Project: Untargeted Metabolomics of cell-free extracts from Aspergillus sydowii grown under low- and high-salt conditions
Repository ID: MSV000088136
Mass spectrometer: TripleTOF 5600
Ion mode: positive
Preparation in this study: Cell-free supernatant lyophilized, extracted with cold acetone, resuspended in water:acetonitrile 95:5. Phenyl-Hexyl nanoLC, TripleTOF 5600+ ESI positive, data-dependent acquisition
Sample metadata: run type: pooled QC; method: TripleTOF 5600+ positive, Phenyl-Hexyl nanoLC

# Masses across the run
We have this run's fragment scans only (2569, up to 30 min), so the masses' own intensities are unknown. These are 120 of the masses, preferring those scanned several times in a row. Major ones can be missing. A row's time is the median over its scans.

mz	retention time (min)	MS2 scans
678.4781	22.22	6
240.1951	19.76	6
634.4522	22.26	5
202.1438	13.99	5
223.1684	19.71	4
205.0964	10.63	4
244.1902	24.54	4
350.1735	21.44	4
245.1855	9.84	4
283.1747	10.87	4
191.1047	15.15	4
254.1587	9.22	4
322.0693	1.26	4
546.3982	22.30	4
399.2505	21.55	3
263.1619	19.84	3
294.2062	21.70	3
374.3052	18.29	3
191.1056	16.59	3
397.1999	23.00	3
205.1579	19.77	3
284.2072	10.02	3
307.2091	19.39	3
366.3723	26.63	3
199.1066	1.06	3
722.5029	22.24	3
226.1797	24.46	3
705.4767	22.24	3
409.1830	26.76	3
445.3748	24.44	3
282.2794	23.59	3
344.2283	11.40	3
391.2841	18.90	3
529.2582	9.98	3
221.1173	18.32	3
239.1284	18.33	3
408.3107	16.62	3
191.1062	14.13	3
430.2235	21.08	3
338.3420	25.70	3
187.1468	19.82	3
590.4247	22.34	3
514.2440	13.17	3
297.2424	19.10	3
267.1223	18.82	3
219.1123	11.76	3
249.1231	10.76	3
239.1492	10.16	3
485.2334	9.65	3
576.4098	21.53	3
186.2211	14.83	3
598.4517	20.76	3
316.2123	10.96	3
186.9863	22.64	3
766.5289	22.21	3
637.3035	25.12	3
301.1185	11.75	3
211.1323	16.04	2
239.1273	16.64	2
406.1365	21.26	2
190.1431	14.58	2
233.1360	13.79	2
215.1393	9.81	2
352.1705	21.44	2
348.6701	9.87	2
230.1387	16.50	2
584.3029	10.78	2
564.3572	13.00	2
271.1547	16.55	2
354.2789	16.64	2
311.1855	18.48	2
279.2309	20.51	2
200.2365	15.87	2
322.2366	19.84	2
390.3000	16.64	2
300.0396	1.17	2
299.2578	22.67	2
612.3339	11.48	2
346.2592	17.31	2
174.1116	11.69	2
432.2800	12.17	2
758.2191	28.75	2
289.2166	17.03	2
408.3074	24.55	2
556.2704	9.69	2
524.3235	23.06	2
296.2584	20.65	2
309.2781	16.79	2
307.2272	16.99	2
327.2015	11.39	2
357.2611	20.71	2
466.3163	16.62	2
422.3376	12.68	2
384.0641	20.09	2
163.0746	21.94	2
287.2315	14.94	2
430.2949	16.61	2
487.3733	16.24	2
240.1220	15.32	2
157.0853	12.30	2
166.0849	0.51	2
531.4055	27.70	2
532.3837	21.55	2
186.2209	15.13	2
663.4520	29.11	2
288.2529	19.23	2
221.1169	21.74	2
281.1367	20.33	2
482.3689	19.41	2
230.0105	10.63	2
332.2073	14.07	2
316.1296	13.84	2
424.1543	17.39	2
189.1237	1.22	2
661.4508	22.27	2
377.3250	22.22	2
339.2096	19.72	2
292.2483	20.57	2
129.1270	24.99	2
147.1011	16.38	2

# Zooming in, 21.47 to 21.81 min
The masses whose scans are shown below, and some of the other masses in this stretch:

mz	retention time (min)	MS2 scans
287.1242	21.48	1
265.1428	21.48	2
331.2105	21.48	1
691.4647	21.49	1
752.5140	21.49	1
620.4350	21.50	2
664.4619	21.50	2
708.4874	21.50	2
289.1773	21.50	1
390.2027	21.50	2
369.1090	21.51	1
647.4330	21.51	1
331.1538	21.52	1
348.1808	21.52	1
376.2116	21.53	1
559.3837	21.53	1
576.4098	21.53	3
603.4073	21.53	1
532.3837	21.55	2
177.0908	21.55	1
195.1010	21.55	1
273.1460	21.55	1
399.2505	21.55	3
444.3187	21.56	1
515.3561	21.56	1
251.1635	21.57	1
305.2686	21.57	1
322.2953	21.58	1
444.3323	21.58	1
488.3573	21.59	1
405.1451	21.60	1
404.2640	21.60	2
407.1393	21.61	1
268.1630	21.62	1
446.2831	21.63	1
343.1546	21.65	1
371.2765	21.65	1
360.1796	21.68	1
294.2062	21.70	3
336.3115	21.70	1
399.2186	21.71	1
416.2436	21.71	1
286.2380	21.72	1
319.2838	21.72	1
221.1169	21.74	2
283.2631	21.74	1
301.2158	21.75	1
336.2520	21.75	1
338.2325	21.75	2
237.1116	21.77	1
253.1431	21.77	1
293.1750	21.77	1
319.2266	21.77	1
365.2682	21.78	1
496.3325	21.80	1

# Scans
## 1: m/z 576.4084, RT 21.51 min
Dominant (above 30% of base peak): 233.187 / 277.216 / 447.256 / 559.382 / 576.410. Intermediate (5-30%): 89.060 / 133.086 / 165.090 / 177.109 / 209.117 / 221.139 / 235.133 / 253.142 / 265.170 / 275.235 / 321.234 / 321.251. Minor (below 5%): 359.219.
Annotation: Ion C30H58NO9+, likely [M+NH4]+ of C30H54O9; structure open.
Peak formulas, by exact mass: 576.410 C30H58NO9+ precursor; 559.382 C30H55O9+ (loss of NH3); 447.256 C22H39O9+; 277.216 C18H29O2+; 275.235 C19H31O+; 253.142 C14H21O4+; 235.133 C14H19O3+; 221.139 C10H21O5+; 209.117 C12H17O3+; 165.090 C10H13O2+; 133.086 C6H13O3+; 89.060 C4H9O2+
Ranked candidates for C30H54O9 [M+NH4]+: Anapoe-X-114, CC(C)(C)CC(C)(C)c1ccc(OCCOCCOCCOCCOCCOCCOCCOCCO)cc1 (0.49); other (0.51)

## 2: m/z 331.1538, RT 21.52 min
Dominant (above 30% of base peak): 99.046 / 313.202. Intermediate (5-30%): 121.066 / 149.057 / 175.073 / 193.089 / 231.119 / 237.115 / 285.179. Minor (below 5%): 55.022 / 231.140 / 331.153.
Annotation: The ion is C19H23O5+. This ion alone may not settle the call.
Peak formulas, by exact mass: 331.153 C19H23O5+ precursor; 237.115 C13H17O4+ (loss of C6H6O); 231.119 C18H15+; 121.066 C8H9O+; 99.046 C5H7O2+

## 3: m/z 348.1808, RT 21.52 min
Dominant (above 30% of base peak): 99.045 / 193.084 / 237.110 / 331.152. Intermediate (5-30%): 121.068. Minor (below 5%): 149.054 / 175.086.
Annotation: Ion C19H26NO5+, likely [M+NH4]+ of C19H22O5; structure open.
Peak formulas, by exact mass: 331.152 C19H23O5+ (loss of NH3); 237.110 C13H17O4+; 99.045 C5H7O2+
Ranked candidates for C19H22O5 [M+NH4]+: O=C(CCOCCOc1ccccc1)OCCOc1ccccc1 (in silico) (0.19); other (0.81)

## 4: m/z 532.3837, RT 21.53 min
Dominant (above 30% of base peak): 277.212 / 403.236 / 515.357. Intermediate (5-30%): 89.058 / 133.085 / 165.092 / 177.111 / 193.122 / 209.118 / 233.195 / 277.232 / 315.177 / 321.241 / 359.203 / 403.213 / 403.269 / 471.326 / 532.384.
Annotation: [M+NH4]+ of C28H50O8, probably CC(C)(C)CC(C)(C)c1ccc(OCCOCCOCCOCCOCCOCCOCCO)cc1. Likely class: Benzene and substituted derivatives.
Peak formulas, by exact mass: 532.384 C28H54NO8+ precursor; 515.357 C28H51O8+ (loss of NH3); 403.269 C21H39O7+; 403.236 C20H35O8+ (piece *c1ccc(OCCOCCOCCOCCOCCOCCOCCO)cc1); 209.118 C12H17O3+; 193.122 C12H17O2+; 165.092 C10H13O2+
Ranked candidates for C28H50O8 [M+NH4]+: CC(C)(C)CC(C)(C)c1ccc(OCCOCCOCCOCCOCCOCCOCCO)cc1 (0.71); CCCCCC(C)(C)c1ccc(OCCOCCOCCOCCOCCOCCOCCO)cc1 (0.03); other (0.26)

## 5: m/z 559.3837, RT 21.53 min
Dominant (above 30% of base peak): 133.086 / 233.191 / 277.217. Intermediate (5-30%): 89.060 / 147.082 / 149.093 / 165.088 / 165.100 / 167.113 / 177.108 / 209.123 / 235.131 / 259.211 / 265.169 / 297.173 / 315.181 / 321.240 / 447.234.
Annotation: Elutes with scan 1, and the two masses fit one molecule, C30H54O9, as [M+NH4]+ there and [M+H]+ here. So this ion is probably C30H55O9+.
Peak formulas, by exact mass: 321.240 C20H33O3+; 315.181 C16H27O6+; 297.173 C16H25O5+; 277.217 C18H29O2+; 233.191 C16H25O+; 147.082 C10H11O+; 133.086 C6H13O3+; 89.060 C4H9O2+

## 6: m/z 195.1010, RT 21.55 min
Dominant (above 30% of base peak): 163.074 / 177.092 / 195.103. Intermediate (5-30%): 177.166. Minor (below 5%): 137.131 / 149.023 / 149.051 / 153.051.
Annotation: Ion formula probably C11H15O3+.
Peak formulas, by exact mass: 195.103 C11H15O3+ precursor; 177.092 C11H13O2+ (loss of H2O); 163.074 C10H11O2+ (loss of CH4O)

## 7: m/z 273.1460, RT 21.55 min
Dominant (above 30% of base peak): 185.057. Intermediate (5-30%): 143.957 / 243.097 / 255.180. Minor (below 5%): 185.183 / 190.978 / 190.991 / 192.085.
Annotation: Ion C15H22NaO3+, likely [M+Na]+ of C15H22O3; structure open. Likely class: Benzene and substituted derivatives. This ion alone may not settle the call.
Peak formulas, by exact mass: 185.057 C10H10NaO2+ (loss of C5H12O)

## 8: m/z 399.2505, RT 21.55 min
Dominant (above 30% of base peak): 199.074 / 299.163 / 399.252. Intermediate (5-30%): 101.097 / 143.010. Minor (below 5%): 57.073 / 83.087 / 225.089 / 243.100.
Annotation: Neutral formula C18H39O7P ([M+H]+); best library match Tri(butoxyethyl)phosphate, SMILES CCCCOCCOP(=O)(OCCOCCCC)OCCOCCCC. Belongs to Organic acids and derivatives / Organic phosphoric acids and derivatives.
Peak formulas, by exact mass: 399.252 C18H40O7P+ precursor; 299.163 C12H28O6P+ (piece *OP(=O)(OCCOCCCC)OCCOCCCC); 243.100 C8H20O6P+; 225.089 C8H18O5P+; 199.074 C6H16O5P+; 143.010 C2H8O5P+; 101.097 C6H13O+ (piece *CCOCCCC); 83.087 C6H11+

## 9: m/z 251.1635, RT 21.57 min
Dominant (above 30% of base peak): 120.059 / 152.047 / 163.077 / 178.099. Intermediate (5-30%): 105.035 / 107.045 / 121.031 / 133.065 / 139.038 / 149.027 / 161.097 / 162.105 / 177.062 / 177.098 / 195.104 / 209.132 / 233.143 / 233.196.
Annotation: Ranked ion formulas (unconfirmed): C15H23O3+ 0.72. If right, neutral C15H22O3, [M+H]+. If C15H23O3+: peaks explained: 163.077 C10H11O2+, 161.097 C11H13O+, 139.038 C7H7O3+, 133.065 C9H9O+, 105.035 C7H5O+. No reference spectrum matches.

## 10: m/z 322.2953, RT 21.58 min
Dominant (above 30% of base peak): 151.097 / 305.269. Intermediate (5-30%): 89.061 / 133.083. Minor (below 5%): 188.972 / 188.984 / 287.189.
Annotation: Ion C17H40NO4+, likely [M+NH4]+ of C17H36O4; structure open. Likely class: Organooxygen compounds. A better scan would help confirm this.
Peak formulas, by exact mass: 305.269 C17H37O4+ (loss of NH3); 151.097 C6H15O4+
Ranked candidates for C17H36O4 [M+NH4]+: 2-[2-(2-undecoxyethoxy)ethoxy]ethanol, CCCCCCCCCCCOCCOCCOCCO (0.36); 2-[2-[2-(9-methyldecoxy)ethoxy]ethoxy]ethanol, CC(C)CCCCCCCCOCCOCCOCCO (0.07); 2-[2-[2-(8-methyldecoxy)ethoxy]ethoxy]ethanol, CCC(C)CCCCCCCOCCOCCOCCO (0.04); other (0.53)

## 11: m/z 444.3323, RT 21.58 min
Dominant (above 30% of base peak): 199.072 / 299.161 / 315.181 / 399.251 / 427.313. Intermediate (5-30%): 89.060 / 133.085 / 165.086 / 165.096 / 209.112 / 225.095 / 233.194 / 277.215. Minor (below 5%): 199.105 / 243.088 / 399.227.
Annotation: Ion formula probably C24H46NO6+. The call may need more than this one scan. Much of the strong signal is not assigned to this ion.

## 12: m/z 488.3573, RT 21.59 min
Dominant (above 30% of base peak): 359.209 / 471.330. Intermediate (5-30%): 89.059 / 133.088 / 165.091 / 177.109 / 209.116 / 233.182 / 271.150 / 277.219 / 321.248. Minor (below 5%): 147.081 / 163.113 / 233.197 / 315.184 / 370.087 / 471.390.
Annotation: [M+NH4]+ of C26H46O7, probably CC(C)(C)CC(C)(C)c1ccc(OCCOCCOCCOCCOCCOCCO)cc1. Likely class: Benzene and substituted derivatives.
Peak formulas, by exact mass: 471.330 C26H47O7+ (loss of NH3); 359.209 C18H31O7+ (piece *c1ccc(OCCOCCOCCOCCOCCOCCO)cc1); 315.184 C16H27O6+; 209.116 C12H17O3+; 165.091 C10H13O2+; 163.113 C11H15O+
Ranked candidates for C26H46O7 [M+NH4]+: CC(C)(C)CC(C)(C)c1ccc(OCCOCCOCCOCCOCCOCCO)cc1 (0.77); other (0.23)

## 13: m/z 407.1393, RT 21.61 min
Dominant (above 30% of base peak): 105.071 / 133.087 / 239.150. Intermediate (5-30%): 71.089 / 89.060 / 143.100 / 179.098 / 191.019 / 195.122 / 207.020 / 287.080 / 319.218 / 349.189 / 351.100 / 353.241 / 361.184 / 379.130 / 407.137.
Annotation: Small ions: 105.071 C8H9+, 89.060 C4H9O2+. Formula: undetermined. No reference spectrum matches.

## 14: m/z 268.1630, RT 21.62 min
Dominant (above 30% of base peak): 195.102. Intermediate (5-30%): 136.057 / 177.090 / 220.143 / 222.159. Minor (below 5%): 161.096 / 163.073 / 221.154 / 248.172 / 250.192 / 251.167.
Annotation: Ranked ion formulas (unconfirmed): C13H22N3O3+ 0.73. If right, neutral C13H21N3O3, [M+H]+. If C13H22N3O3+: assigned ions: 222.159 C12H20N3O+, 220.143 C12H18N3O+, 195.102 C11H15O3+, 177.090 C11H13O2+. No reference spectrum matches.

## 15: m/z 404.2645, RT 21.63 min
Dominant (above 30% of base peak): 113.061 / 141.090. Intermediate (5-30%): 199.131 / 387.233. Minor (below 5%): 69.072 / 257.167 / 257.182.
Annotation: Ion C20H38NO7+, likely [M+NH4]+ of C20H34O7; structure open.
Peak formulas, by exact mass: 141.090 C8H13O2+; 113.061 C6H9O2+
Ranked candidates for C20H34O7 [M+NH4]+: C=CC(=O)OC(C)COC(C)COC(C)COC(C)CC(C)OC(=O)C=C (in silico) (0.13); other (0.87)

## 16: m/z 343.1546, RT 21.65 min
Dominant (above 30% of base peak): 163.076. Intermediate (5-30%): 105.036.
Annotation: [M+H]+ of C20H22O5, probably Di(propylene glycol) dibenzoate, CC(COCC(C)OC(=O)c1ccccc1)OC(=O)c1ccccc1.
Peak formulas, by exact mass: 163.076 C10H11O2+ (piece *CC(C)OC(=O)c1ccccc1)
Ranked candidates for C20H22O5 [M+H]+: Di(propylene glycol) dibenzoate, CC(COCC(C)OC(=O)c1ccccc1)OC(=O)c1ccccc1 (0.82); other (0.18)

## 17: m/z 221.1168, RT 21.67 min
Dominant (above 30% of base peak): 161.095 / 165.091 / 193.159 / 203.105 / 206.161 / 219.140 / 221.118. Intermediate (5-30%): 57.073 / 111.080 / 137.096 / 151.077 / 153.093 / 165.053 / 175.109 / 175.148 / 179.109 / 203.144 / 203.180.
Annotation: Ion formula probably C13H17O3+.

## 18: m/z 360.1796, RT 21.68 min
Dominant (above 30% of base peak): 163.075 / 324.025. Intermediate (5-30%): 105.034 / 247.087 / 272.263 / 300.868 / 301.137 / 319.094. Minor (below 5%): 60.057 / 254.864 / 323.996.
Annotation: Appears at about the same time as scan 16, and the two masses fit one molecule, C20H22O5, as [M+H]+ there and [M+NH4]+ here. So this ion is probably C20H26NO5+.
Peak formulas, by exact mass: 163.075 C10H11O2+; 105.034 C7H5O+

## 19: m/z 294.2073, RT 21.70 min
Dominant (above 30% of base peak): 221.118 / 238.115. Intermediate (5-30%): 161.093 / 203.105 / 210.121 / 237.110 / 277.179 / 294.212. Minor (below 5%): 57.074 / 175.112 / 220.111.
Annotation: The ion is C17H28NO3+. A better scan would help confirm this.

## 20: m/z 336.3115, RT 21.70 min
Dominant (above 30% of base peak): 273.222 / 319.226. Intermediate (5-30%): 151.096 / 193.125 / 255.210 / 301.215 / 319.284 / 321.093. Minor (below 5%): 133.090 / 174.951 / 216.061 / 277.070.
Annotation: Ion formula probably C18H42NO4+. A better scan would help confirm this. Much of the strong signal is not assigned to this ion.

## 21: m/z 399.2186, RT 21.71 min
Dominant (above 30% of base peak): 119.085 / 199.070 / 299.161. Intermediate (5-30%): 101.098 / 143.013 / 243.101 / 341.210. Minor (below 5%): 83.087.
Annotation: Ion formula probably C24H31O5+. This ion alone may not settle the call.

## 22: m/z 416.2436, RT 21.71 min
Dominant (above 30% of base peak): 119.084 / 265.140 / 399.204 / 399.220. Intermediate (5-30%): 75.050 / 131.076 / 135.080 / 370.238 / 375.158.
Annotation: Precursor loses NH3 to 399.220. Ranked ion formulas (unconfirmed): C19H39NNaO5S+ 0.47. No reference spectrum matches.

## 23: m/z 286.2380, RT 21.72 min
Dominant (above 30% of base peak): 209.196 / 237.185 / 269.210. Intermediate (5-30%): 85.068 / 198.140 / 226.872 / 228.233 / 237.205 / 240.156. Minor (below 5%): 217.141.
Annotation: Ion formula probably C16H32NO3+. A better scan would help confirm this.

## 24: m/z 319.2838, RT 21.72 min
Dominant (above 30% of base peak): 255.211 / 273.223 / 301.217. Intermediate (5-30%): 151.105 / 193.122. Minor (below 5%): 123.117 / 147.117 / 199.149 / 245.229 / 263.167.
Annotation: Ion formula probably C18H39O4+. A better scan would help confirm this. Much of the strong signal is not assigned to this ion.

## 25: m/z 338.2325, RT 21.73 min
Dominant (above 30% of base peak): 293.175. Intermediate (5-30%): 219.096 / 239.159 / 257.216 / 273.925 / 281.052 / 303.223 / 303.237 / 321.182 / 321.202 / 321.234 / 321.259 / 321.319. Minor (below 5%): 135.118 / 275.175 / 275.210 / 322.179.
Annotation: Ion formula probably C19H32NO4+. A better scan would help confirm this.
Peak formulas, by exact mass: 293.175 C17H25O4+ (loss of C2H7N)

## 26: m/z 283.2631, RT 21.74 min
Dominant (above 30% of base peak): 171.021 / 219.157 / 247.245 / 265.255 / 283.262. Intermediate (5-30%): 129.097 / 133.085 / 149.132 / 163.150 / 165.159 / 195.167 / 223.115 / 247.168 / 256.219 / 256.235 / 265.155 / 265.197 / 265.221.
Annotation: Ion formula probably C18H35O2+.

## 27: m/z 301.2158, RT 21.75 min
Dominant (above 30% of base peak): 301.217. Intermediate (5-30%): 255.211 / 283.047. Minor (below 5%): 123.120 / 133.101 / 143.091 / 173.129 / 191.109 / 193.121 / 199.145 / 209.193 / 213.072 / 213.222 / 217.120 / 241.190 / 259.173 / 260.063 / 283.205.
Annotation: The ion is C20H29O2+.

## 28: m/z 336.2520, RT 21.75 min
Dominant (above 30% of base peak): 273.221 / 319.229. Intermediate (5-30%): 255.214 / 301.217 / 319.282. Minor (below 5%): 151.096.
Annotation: Tentatively Isosteviol, CC12CCC3C(CCC4C(C)(C(=O)O)CCCC34C)(CC1=O)C2 (C20H30O3, [M+NH4]+).
Peak formulas, by exact mass: 319.229 C20H31O3+ (loss of NH3); 301.217 C20H29O2+ (loss of H2O + NH3); 273.221 C19H29O+ (loss of CH5NO2)
Ranked candidates for C20H30O3 [M+NH4]+: Isosteviol, CC12CCC3C(CCC4C(C)(C(=O)O)CCCC34C)(CC1=O)C2 (0.60); other (0.40)

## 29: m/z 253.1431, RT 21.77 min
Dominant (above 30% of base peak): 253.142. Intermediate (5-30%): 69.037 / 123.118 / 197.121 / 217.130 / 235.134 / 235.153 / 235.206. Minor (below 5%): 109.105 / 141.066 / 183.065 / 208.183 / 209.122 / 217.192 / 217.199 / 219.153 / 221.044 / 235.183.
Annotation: Ion formula probably C14H21O4+. The call may need more than this one scan.

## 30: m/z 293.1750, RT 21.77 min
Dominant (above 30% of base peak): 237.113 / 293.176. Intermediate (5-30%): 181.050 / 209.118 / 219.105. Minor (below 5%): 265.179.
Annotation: Ion formula probably C17H25O4+.
Peak formulas, by exact mass: 293.176 C17H25O4+ precursor; 237.113 C13H17O4+ (loss of C4H8); 209.118 C12H17O3+ (loss of C5H8O); 181.050 C9H9O4+

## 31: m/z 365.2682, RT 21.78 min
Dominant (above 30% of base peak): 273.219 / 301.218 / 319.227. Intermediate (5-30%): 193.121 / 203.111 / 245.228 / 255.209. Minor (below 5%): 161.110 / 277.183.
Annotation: Ion C22H37O4+, likely [M+H]+ of C22H36O4; structure open. Likely class: Prenol lipids.
Peak formulas, by exact mass: 319.227 C20H31O3+ (loss of C2H6O); 301.218 C20H29O2+; 255.209 C19H27+; 245.228 C18H29+; 193.121 C12H17O2+

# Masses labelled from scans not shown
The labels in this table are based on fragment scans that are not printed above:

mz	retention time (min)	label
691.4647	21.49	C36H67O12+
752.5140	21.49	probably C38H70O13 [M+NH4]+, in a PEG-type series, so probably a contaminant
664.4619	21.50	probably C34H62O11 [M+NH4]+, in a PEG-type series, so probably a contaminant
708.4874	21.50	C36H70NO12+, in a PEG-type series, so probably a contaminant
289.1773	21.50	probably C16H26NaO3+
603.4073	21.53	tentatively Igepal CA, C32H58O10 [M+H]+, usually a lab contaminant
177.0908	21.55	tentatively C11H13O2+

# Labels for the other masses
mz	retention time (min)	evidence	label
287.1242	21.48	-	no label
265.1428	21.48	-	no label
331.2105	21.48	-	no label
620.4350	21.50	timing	probably [M+NH4]+ of the molecule that gives 603.4073 (tentatively Igepal CA), usually a lab contaminant
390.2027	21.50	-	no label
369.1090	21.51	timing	probably [M+K]+ of the molecule that gives 348.1808 (C19H22O5)
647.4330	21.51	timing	probably [M+H]+ of the molecule that gives 664.4619 (C34H62O11), in a PEG-type series, so probably a contaminant
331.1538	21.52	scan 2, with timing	probably [M+H]+ of the molecule that gives 348.1808 (C19H22O5)
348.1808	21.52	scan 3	probably C19H22O5 [M+NH4]+
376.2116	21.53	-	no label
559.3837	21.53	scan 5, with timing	probably [M+H]+ of the molecule that gives 576.4098 (C30H54O9), in a PEG-type series, so probably a contaminant
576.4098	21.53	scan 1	probably C30H54O9 [M+NH4]+, in a PEG-type series, so probably a contaminant
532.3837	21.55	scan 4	likely CC(C)(C)CC(C)(C)c1ccc(OCCOCCOCCOCCOCCOCCOCCO)cc1, C28H50O8 [M+NH4]+, usually a lab contaminant
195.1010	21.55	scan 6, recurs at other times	tentatively C11H15O3+ (perhaps background, or a peak's tail)
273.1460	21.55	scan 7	probably C15H22O3 [M+Na]+
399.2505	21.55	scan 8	putatively Tri(butoxyethyl)phosphate, C18H39O7P [M+H]+, usually a lab contaminant
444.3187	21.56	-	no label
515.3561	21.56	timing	probably [M+H]+ of the molecule that gives 532.3837 (C28H50O8), usually a lab contaminant
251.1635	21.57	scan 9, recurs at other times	no label (perhaps background, or a peak's tail)
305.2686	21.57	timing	probably [M+H]+ of the molecule that gives 322.2953 (C17H36O4)
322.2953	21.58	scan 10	probably C17H36O4 [M+NH4]+
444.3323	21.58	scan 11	tentatively C24H46NO6+ (the spectrum may be mixed), in a PEG-type series, so probably a contaminant
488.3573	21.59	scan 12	likely CC(C)(C)CC(C)(C)c1ccc(OCCOCCOCCOCCOCCOCCO)cc1, C26H46O7 [M+NH4]+, usually a lab contaminant
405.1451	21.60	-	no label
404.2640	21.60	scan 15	probably C20H34O7 [M+NH4]+
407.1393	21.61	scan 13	no label
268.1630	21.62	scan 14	no label
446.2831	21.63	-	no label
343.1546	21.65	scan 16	likely Di(propylene glycol) dibenzoate, C20H22O5 [M+H]+, usually a lab contaminant
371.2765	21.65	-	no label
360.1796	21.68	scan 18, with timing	probably [M+NH4]+ of the molecule that gives 343.1546 (likely Di(propylene glycol) dibenzoate), usually a lab contaminant
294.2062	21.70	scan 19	probably C17H28NO3+
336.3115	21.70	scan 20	tentatively C18H42NO4+ (the spectrum may be mixed)
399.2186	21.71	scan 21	tentatively C24H31O5+
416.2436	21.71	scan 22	no label
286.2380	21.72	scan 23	tentatively C16H32NO3+
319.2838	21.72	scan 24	tentatively C18H39O4+ (the spectrum may be mixed)
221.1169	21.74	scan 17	tentatively C13H17O3+
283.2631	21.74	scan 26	tentatively C18H35O2+
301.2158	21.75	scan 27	probably C20H29O2+
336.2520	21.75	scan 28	tentatively Isosteviol, C20H30O3 [M+NH4]+
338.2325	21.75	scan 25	tentatively C19H32NO4+
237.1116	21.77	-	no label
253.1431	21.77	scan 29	tentatively C14H21O4+
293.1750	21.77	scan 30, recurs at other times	tentatively C17H25O4+ (perhaps background, or a peak's tail)
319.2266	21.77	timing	probably [M+H]+ of the molecule that gives 336.2520 (tentatively Isosteviol)
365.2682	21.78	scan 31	probably C22H36O4 [M+H]+
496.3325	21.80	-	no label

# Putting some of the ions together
- At 21.50 min, 2 masses probably come from one molecule, C34H62O11, in a PEG-type series, so probably a contaminant: 664.4619 [M+NH4]+ and 647.4330 [M+H]+.
- At 21.52 min, 3 masses probably come from one molecule, C19H22O5: 348.1808 [M+NH4]+, 331.1538 [M+H]+ and 369.1090 [M+K]+.
- At 21.53 min, 2 masses probably come from one molecule, C30H54O9, in a PEG-type series, so probably a contaminant: 576.4098 [M+NH4]+ and 559.3837 [M+H]+.
- At 21.53 min, 2 masses probably come from one molecule, tentatively Igepal CA (C32H58O10), usually a lab contaminant: 603.4073 [M+H]+ and 620.4350 [M+NH4]+.
- At 21.55 min, 2 masses probably come from one molecule, likely CC(C)(C)CC(C)(C)c1ccc(OCCOCCOCCOCCOCCOCCOCCO)cc1 (C28H50O8), usually a lab contaminant: 532.3837 [M+NH4]+ and 515.3561 [M+H]+.
- At 21.58 min, 2 masses probably come from one molecule, C17H36O4: 322.2953 [M+NH4]+ and 305.2686 [M+H]+.
- At 21.65 min, 2 masses probably come from one molecule, likely Di(propylene glycol) dibenzoate (C20H22O5), usually a lab contaminant: 343.1546 [M+H]+ and 360.1796 [M+NH4]+.
- At 21.75 min, 2 masses probably come from one molecule, tentatively Isosteviol (C20H30O3): 336.2520 [M+NH4]+ and 319.2266 [M+H]+.